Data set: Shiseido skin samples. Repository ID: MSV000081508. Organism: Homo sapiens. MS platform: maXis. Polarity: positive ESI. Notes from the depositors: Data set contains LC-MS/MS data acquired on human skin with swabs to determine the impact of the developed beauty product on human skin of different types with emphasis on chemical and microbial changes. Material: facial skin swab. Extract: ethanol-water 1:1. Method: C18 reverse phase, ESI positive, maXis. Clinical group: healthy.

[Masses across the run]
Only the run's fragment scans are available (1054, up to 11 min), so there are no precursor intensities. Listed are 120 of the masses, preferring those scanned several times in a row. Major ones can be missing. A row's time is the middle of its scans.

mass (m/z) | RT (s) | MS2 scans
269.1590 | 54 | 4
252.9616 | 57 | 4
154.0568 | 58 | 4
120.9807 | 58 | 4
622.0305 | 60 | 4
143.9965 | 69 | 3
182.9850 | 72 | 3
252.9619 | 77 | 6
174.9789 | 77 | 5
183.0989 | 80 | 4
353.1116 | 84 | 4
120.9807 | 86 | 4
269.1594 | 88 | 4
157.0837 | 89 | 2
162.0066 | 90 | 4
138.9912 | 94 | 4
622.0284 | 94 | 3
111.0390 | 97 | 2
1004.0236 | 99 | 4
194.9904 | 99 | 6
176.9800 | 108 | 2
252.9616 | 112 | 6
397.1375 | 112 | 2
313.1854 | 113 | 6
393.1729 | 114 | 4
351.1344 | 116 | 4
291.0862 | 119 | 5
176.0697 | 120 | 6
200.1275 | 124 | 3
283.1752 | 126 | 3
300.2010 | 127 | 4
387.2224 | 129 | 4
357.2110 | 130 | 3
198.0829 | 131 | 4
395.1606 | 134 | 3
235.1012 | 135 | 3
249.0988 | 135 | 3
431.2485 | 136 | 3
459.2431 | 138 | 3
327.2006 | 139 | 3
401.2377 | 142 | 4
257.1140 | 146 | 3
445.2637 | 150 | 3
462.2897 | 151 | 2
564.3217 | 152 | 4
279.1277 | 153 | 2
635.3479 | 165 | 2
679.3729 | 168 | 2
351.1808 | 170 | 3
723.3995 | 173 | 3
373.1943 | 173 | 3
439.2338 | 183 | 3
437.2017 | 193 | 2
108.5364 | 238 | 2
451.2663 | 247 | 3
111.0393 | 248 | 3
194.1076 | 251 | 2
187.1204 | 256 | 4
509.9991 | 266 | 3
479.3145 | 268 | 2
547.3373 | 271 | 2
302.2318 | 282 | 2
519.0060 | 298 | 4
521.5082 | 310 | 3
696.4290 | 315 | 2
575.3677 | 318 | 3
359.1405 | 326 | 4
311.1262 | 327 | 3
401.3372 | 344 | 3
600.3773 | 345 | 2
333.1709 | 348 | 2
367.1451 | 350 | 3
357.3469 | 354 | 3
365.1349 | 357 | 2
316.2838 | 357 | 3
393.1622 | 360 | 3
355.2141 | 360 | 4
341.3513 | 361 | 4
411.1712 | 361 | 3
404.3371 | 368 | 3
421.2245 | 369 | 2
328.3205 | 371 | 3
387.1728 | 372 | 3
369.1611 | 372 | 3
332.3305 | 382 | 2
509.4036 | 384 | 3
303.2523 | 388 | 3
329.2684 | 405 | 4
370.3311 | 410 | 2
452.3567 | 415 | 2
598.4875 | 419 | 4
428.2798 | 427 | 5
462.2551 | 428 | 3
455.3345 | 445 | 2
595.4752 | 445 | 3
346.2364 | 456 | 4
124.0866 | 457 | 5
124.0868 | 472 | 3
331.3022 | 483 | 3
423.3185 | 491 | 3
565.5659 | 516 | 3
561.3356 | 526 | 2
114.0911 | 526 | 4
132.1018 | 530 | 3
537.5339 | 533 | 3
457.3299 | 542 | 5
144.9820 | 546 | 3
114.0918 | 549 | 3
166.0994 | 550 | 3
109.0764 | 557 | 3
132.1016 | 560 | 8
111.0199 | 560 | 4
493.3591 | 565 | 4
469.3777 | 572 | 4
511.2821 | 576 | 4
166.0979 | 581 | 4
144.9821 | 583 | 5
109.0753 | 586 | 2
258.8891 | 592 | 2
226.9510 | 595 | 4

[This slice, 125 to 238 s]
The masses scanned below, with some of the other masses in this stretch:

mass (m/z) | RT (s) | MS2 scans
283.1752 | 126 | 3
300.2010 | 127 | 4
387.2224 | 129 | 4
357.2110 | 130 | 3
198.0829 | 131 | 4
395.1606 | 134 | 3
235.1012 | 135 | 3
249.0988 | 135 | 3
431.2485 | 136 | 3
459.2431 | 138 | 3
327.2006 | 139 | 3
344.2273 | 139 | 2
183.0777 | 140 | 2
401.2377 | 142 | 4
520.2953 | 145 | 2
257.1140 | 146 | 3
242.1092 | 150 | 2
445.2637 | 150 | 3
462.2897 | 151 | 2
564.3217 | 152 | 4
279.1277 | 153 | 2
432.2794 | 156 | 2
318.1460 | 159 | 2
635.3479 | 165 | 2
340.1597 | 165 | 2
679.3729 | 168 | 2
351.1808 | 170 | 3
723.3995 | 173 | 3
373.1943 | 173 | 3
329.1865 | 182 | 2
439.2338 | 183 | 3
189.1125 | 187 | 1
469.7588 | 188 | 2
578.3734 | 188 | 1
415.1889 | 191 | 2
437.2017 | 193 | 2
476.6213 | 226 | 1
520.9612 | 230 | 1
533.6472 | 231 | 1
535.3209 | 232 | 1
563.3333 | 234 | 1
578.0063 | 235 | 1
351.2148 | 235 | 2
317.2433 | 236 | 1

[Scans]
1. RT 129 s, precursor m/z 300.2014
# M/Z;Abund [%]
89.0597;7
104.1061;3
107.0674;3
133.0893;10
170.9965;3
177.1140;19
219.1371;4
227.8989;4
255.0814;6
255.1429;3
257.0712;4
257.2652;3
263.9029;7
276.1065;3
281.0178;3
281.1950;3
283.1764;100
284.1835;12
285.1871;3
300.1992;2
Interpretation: The ion is C12H30NO7+. Another ion of the same compound would help confirm this. Confidence 0.92.
Annotated peaks:
  89.0597 = C4H9O2+
  283.1764 = C12H27O7+ (loss of NH3)
  300.1992 = C12H30NO7+ (precursor)

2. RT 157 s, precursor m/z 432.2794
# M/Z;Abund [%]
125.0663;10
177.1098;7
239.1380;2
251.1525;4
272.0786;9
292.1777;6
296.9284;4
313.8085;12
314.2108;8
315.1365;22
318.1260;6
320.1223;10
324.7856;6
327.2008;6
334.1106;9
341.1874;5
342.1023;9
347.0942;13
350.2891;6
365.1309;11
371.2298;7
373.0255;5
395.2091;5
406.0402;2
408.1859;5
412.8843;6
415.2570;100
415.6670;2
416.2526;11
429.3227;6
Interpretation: Tentative composition C18H42NO10+. Another ion of the same compound would help confirm this. Confidence 0.85.
Annotated peaks:
  327.2008 = C14H31O8+
  371.2298 = C16H35O9+ (loss of C2H7NO)
  415.2570 = C18H39O10+ (loss of NH3)
  416.2526 = C17H38NO10+ (loss of CH4)

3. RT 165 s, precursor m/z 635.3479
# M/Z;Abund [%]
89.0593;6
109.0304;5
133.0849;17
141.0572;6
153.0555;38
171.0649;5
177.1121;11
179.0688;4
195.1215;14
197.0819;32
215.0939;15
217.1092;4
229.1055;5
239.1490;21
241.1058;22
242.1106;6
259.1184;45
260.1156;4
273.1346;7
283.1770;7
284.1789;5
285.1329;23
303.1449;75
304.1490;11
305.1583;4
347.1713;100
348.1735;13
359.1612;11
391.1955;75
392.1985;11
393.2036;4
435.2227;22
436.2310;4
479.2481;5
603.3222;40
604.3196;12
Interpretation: Neutral losses: CH4O to 603.3222. Fragments with one fitting formula: 89.0593 C4H9O2+. No formula scored well. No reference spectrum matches.

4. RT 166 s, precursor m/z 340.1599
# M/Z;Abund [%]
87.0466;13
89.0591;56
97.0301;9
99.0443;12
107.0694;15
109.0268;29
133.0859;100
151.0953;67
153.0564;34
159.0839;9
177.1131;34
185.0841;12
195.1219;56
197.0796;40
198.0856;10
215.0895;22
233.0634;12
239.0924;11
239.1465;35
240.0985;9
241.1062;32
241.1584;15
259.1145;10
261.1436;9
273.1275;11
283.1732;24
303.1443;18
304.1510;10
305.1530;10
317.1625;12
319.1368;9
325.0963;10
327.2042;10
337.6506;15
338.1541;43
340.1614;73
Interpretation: Formula candidates: C13H26NO9+, score 0.52; C17H26NO4S+, score 0.13. Assuming C13H26NO9+: assigned ions: 241.1062 C12H17O5+, 239.1465 C10H23O6+, 239.0924 C12H15O5+, 215.0895 C10H15O5+, 197.0796 C10H13O4+, 195.1219 C8H19O5+, 177.1131 C8H17O4+, 153.0564 C8H9O3+, 151.0953 C6H15O4+, 133.0859 C6H13O3+, 109.0268 C6H5O2+, 107.0694 C4H11O3+, 99.0443 C5H7O2+, 97.0301 C5H5O2+, 89.0591 C4H9O2+. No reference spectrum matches.

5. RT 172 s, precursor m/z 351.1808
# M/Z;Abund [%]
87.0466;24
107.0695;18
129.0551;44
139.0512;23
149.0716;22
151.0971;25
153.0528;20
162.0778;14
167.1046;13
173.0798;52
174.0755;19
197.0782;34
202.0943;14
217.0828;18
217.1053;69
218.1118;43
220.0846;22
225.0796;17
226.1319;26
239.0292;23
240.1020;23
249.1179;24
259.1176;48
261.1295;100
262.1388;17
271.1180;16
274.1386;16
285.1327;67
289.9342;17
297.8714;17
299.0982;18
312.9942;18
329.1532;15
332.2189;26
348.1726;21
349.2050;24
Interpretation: Fragments with one fitting formula: 107.0695 C4H11O3+. No formula scored well. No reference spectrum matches.

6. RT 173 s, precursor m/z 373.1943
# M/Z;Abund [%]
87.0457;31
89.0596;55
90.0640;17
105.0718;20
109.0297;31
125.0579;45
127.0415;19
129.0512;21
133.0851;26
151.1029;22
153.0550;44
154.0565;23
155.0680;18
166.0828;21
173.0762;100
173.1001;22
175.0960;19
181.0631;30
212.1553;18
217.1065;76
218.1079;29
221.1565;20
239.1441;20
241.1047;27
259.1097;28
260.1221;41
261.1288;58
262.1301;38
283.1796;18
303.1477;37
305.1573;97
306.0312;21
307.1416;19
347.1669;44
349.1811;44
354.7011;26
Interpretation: Fragments with one fitting formula: 89.0596 C4H9O2+, 87.0457 C4H7O2+. Possible markers: 89.0596 (polyethylene glycol unit). No formula scored well. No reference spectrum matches.

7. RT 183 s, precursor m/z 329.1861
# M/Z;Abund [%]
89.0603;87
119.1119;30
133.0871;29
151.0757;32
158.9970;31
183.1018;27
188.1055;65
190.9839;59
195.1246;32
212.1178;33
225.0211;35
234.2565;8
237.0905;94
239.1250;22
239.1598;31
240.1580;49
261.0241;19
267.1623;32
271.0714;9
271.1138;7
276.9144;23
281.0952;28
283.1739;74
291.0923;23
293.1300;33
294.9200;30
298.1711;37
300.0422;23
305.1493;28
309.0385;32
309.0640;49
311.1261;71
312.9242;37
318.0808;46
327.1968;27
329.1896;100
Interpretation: Tentative composition C19H25N2O3+. A better scan would help confirm this. Much of the strong signal is not assigned to this ion.

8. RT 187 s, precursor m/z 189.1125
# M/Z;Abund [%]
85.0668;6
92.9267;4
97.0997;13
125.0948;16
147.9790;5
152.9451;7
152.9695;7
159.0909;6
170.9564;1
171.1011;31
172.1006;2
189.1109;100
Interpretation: Ion C9H17O4+, likely [M+H]+ of C9H16O4; structure open. Confidence 0.93.
Annotated peaks:
  85.0668 = C5H9O+
  97.0997 = C7H13+ (loss of C2H4O4)
  125.0948 = C8H13O+ (loss of CH2O2 + H2O)
  171.1011 = C9H15O3+ (loss of H2O)
  189.1109 = C9H17O4+ (precursor)
Possible structures for C9H16O4 [M+H]+ (probability):
  Azelaic acid, O=C(O)CCCCCCCC(=O)O (0.23)
  other (0.77)

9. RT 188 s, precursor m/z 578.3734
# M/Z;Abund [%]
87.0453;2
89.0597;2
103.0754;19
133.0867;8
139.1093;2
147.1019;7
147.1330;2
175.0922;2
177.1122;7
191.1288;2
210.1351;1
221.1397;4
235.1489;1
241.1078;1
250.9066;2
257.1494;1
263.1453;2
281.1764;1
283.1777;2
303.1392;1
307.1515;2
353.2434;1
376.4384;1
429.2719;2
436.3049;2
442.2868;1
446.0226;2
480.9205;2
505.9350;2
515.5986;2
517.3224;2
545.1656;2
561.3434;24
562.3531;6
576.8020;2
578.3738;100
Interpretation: Ion C25H56NO13+, likely [M+NH4]+ of C25H52O13; structure open. Confidence 0.91.
Annotated peaks:
  87.0453 = C4H7O2+
  89.0597 = C4H9O2+
  103.0754 = C5H11O2+
  133.0867 = C6H13O3+
  147.1019 = C7H15O3+
  177.1122 = C8H17O4+
  191.1288 = C9H19O4+
  210.1351 = C8H20NO5+
  221.1397 = C10H21O5+
  235.1489 = C18H19+
  241.1078 = C12H17O5+
  263.1453 = C19H19O+
  281.1764 = C16H25O4+
  429.2719 = C19H41O10+
  517.3224 = C23H49O12+ (loss of C2H7NO)
  561.3434 = C25H53O13+ (loss of NH3)
  578.3738 = C25H56NO13+ (precursor)
Possible structures for C25H52O13 [M+NH4]+ (probability):
  COCCOCCOCCOCCOCCOCCOCCOCCOCCOCCOCCOCCO (0.53)
  other (0.47)

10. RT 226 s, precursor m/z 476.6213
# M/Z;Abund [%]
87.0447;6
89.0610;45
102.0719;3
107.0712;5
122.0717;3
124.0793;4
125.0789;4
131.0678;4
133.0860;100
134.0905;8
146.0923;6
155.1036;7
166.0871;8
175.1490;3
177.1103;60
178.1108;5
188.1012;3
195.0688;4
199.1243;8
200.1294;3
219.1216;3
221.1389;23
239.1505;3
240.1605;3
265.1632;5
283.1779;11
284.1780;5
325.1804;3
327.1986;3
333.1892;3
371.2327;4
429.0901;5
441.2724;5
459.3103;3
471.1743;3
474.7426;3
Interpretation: Fragments with one fitting formula: 89.0610 C4H9O2+, 87.0447 C4H7O2+. Possible markers: 89.0610 (polyethylene glycol unit). No formula scored well. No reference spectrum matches.

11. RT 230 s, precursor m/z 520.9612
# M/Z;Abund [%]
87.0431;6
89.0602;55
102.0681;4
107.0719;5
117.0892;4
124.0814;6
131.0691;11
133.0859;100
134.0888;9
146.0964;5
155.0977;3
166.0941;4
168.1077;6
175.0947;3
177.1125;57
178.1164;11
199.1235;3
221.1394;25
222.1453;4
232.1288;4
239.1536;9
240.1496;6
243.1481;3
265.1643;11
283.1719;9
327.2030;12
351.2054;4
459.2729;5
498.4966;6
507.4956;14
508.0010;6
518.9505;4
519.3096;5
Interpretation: Fragments with one fitting formula: 89.0602 C4H9O2+, 87.0431 C4H7O2+. Possible markers: 89.0602 (polyethylene glycol unit). No formula scored well. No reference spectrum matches.

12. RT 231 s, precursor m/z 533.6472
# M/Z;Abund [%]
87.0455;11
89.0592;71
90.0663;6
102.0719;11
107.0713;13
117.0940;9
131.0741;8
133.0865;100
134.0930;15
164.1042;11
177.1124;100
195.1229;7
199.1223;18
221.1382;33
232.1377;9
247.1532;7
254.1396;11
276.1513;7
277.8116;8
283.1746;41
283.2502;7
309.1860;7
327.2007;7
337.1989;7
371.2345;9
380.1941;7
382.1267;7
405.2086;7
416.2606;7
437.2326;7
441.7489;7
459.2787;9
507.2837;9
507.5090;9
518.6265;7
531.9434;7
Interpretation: Fragments with one fitting formula: 89.0592 C4H9O2+, 87.0455 C4H7O2+. Possible markers: 89.0592 (polyethylene glycol unit). No formula scored well. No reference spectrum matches.

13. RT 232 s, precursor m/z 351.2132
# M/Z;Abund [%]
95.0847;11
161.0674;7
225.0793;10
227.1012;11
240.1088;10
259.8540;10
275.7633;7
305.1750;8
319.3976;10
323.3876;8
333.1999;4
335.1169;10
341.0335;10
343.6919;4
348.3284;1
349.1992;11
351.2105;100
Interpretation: Neutral losses: H2O to 333.1999. Formula candidates: C15H31N2O7+, score 0.19. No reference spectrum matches.

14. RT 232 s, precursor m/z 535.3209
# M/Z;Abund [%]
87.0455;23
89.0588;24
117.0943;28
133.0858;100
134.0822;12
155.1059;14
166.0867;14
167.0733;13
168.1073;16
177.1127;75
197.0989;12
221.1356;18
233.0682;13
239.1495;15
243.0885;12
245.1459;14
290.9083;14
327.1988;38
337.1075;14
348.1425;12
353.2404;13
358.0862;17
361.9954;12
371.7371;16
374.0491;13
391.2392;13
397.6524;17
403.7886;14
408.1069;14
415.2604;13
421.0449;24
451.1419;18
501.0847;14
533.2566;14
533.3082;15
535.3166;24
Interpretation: Fragments with one fitting formula: 89.0588 C4H9O2+, 87.0455 C4H7O2+. Possible markers: 89.0588 (polyethylene glycol unit). No formula scored well. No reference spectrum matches.

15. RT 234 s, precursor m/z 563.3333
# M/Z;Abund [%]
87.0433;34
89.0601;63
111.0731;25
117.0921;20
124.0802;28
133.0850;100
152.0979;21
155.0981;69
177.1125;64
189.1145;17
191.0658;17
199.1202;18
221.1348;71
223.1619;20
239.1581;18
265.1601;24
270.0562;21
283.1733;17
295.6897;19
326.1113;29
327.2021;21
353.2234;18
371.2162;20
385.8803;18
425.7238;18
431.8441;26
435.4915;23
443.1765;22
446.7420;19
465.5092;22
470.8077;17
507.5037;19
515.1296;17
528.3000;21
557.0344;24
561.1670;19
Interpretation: Neutral losses: H2O + NH3 to 528.3000. Fragments with one fitting formula: 89.0601 C4H9O2+, 87.0433 C4H7O2+. Possible markers: 89.0601 (polyethylene glycol unit). No formula scored well. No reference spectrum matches.

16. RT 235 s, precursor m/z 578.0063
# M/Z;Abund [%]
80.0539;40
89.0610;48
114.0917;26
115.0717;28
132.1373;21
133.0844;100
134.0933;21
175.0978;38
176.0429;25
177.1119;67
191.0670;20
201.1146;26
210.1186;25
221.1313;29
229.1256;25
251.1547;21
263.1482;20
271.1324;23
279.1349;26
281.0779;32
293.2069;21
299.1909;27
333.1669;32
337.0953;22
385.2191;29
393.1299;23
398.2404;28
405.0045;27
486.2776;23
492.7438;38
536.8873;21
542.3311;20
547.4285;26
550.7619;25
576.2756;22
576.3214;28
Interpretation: Fragments with one fitting formula: 132.1373 C7H18NO+, 89.0610 C4H9O2+. Possible markers: 89.0610 (polyethylene glycol unit). No formula scored well. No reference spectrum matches.

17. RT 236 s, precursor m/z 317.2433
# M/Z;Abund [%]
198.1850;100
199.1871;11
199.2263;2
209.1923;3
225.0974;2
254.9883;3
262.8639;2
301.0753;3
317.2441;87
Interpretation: Tentative composition C16H33N2O4+. A better scan would help confirm this. Confidence 0.81.
Annotated peaks:
  198.1850 = C12H24NO+
  317.2441 = C16H33N2O4+ (precursor)

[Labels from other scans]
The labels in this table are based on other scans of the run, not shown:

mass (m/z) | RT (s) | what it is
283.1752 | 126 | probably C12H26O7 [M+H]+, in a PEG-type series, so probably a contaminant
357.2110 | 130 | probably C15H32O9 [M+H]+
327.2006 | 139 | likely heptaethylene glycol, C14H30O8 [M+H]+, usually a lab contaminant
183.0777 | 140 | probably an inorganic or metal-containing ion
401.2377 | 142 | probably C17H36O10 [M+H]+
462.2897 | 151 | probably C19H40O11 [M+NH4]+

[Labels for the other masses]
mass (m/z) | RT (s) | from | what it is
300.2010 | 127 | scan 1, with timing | probably [M+NH4]+ of the molecule that gives 283.1752 (C12H26O7), in a PEG-type series, so probably a contaminant
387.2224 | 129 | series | probably a PEG-type polymer or detergent, in a series with steps of C2H4O
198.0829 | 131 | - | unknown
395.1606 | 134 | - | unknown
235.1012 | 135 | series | probably a PEG-type polymer or detergent, in a series with steps of C2H4O
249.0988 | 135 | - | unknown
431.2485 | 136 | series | probably a PEG-type polymer or detergent, in a series with steps of C2H4O
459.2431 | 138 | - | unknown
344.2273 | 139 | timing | probably [M+NH4]+ of the molecule that gives 327.2006 (likely heptaethylene glycol), usually a lab contaminant
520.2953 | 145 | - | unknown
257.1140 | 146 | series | probably a PEG-type polymer or detergent, in a series with steps of C2H4O
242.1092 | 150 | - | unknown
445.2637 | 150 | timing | probably [M+H]+ of the molecule that gives 462.2897 (C19H40O11)
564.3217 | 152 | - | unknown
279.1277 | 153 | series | probably a PEG-type polymer or detergent, in a series with steps of C2H4O
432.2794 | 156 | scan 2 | tentatively C18H42NO10+, in a PEG-type series, so probably a contaminant
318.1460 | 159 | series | probably a PEG-type polymer or detergent, in a series with steps of C2H4O
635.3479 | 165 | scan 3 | unknown
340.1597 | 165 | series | probably a PEG-type polymer or detergent, in a series with steps of C2H4O
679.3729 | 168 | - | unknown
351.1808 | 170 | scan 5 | unknown
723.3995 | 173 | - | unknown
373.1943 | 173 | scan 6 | unknown
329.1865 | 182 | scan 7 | tentatively C19H25N2O3+ (the spectrum may be mixed)
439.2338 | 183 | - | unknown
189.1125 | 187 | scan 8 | probably C9H16O4 [M+H]+
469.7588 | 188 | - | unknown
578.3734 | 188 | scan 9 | probably C25H52O13 [M+NH4]+, in a PEG-type series, so probably a contaminant
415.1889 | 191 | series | probably a PEG-type polymer or detergent, in a series with steps of C2H4O
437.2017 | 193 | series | probably a PEG-type polymer or detergent, in a series with steps of C2H4O
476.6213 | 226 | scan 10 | unknown
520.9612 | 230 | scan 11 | unknown
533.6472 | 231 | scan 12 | unknown
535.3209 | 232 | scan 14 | unknown
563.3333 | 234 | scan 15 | unknown
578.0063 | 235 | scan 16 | unknown
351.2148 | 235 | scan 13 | unknown
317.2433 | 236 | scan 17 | tentatively C16H33N2O4+

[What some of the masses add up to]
- At 126 s, 2 masses probably come from one molecule, C12H26O7, in a PEG-type series, so probably a contaminant: 283.1752 [M+H]+ and 300.2010 [M+NH4]+.
- At 139 s, 2 masses probably come from one molecule, likely heptaethylene glycol (C14H30O8), usually a lab contaminant: 327.2006 [M+H]+ and 344.2273 [M+NH4]+.
- At 151 s, 2 masses probably come from one molecule, C19H40O11: 462.2897 [M+NH4]+ and 445.2637 [M+H]+.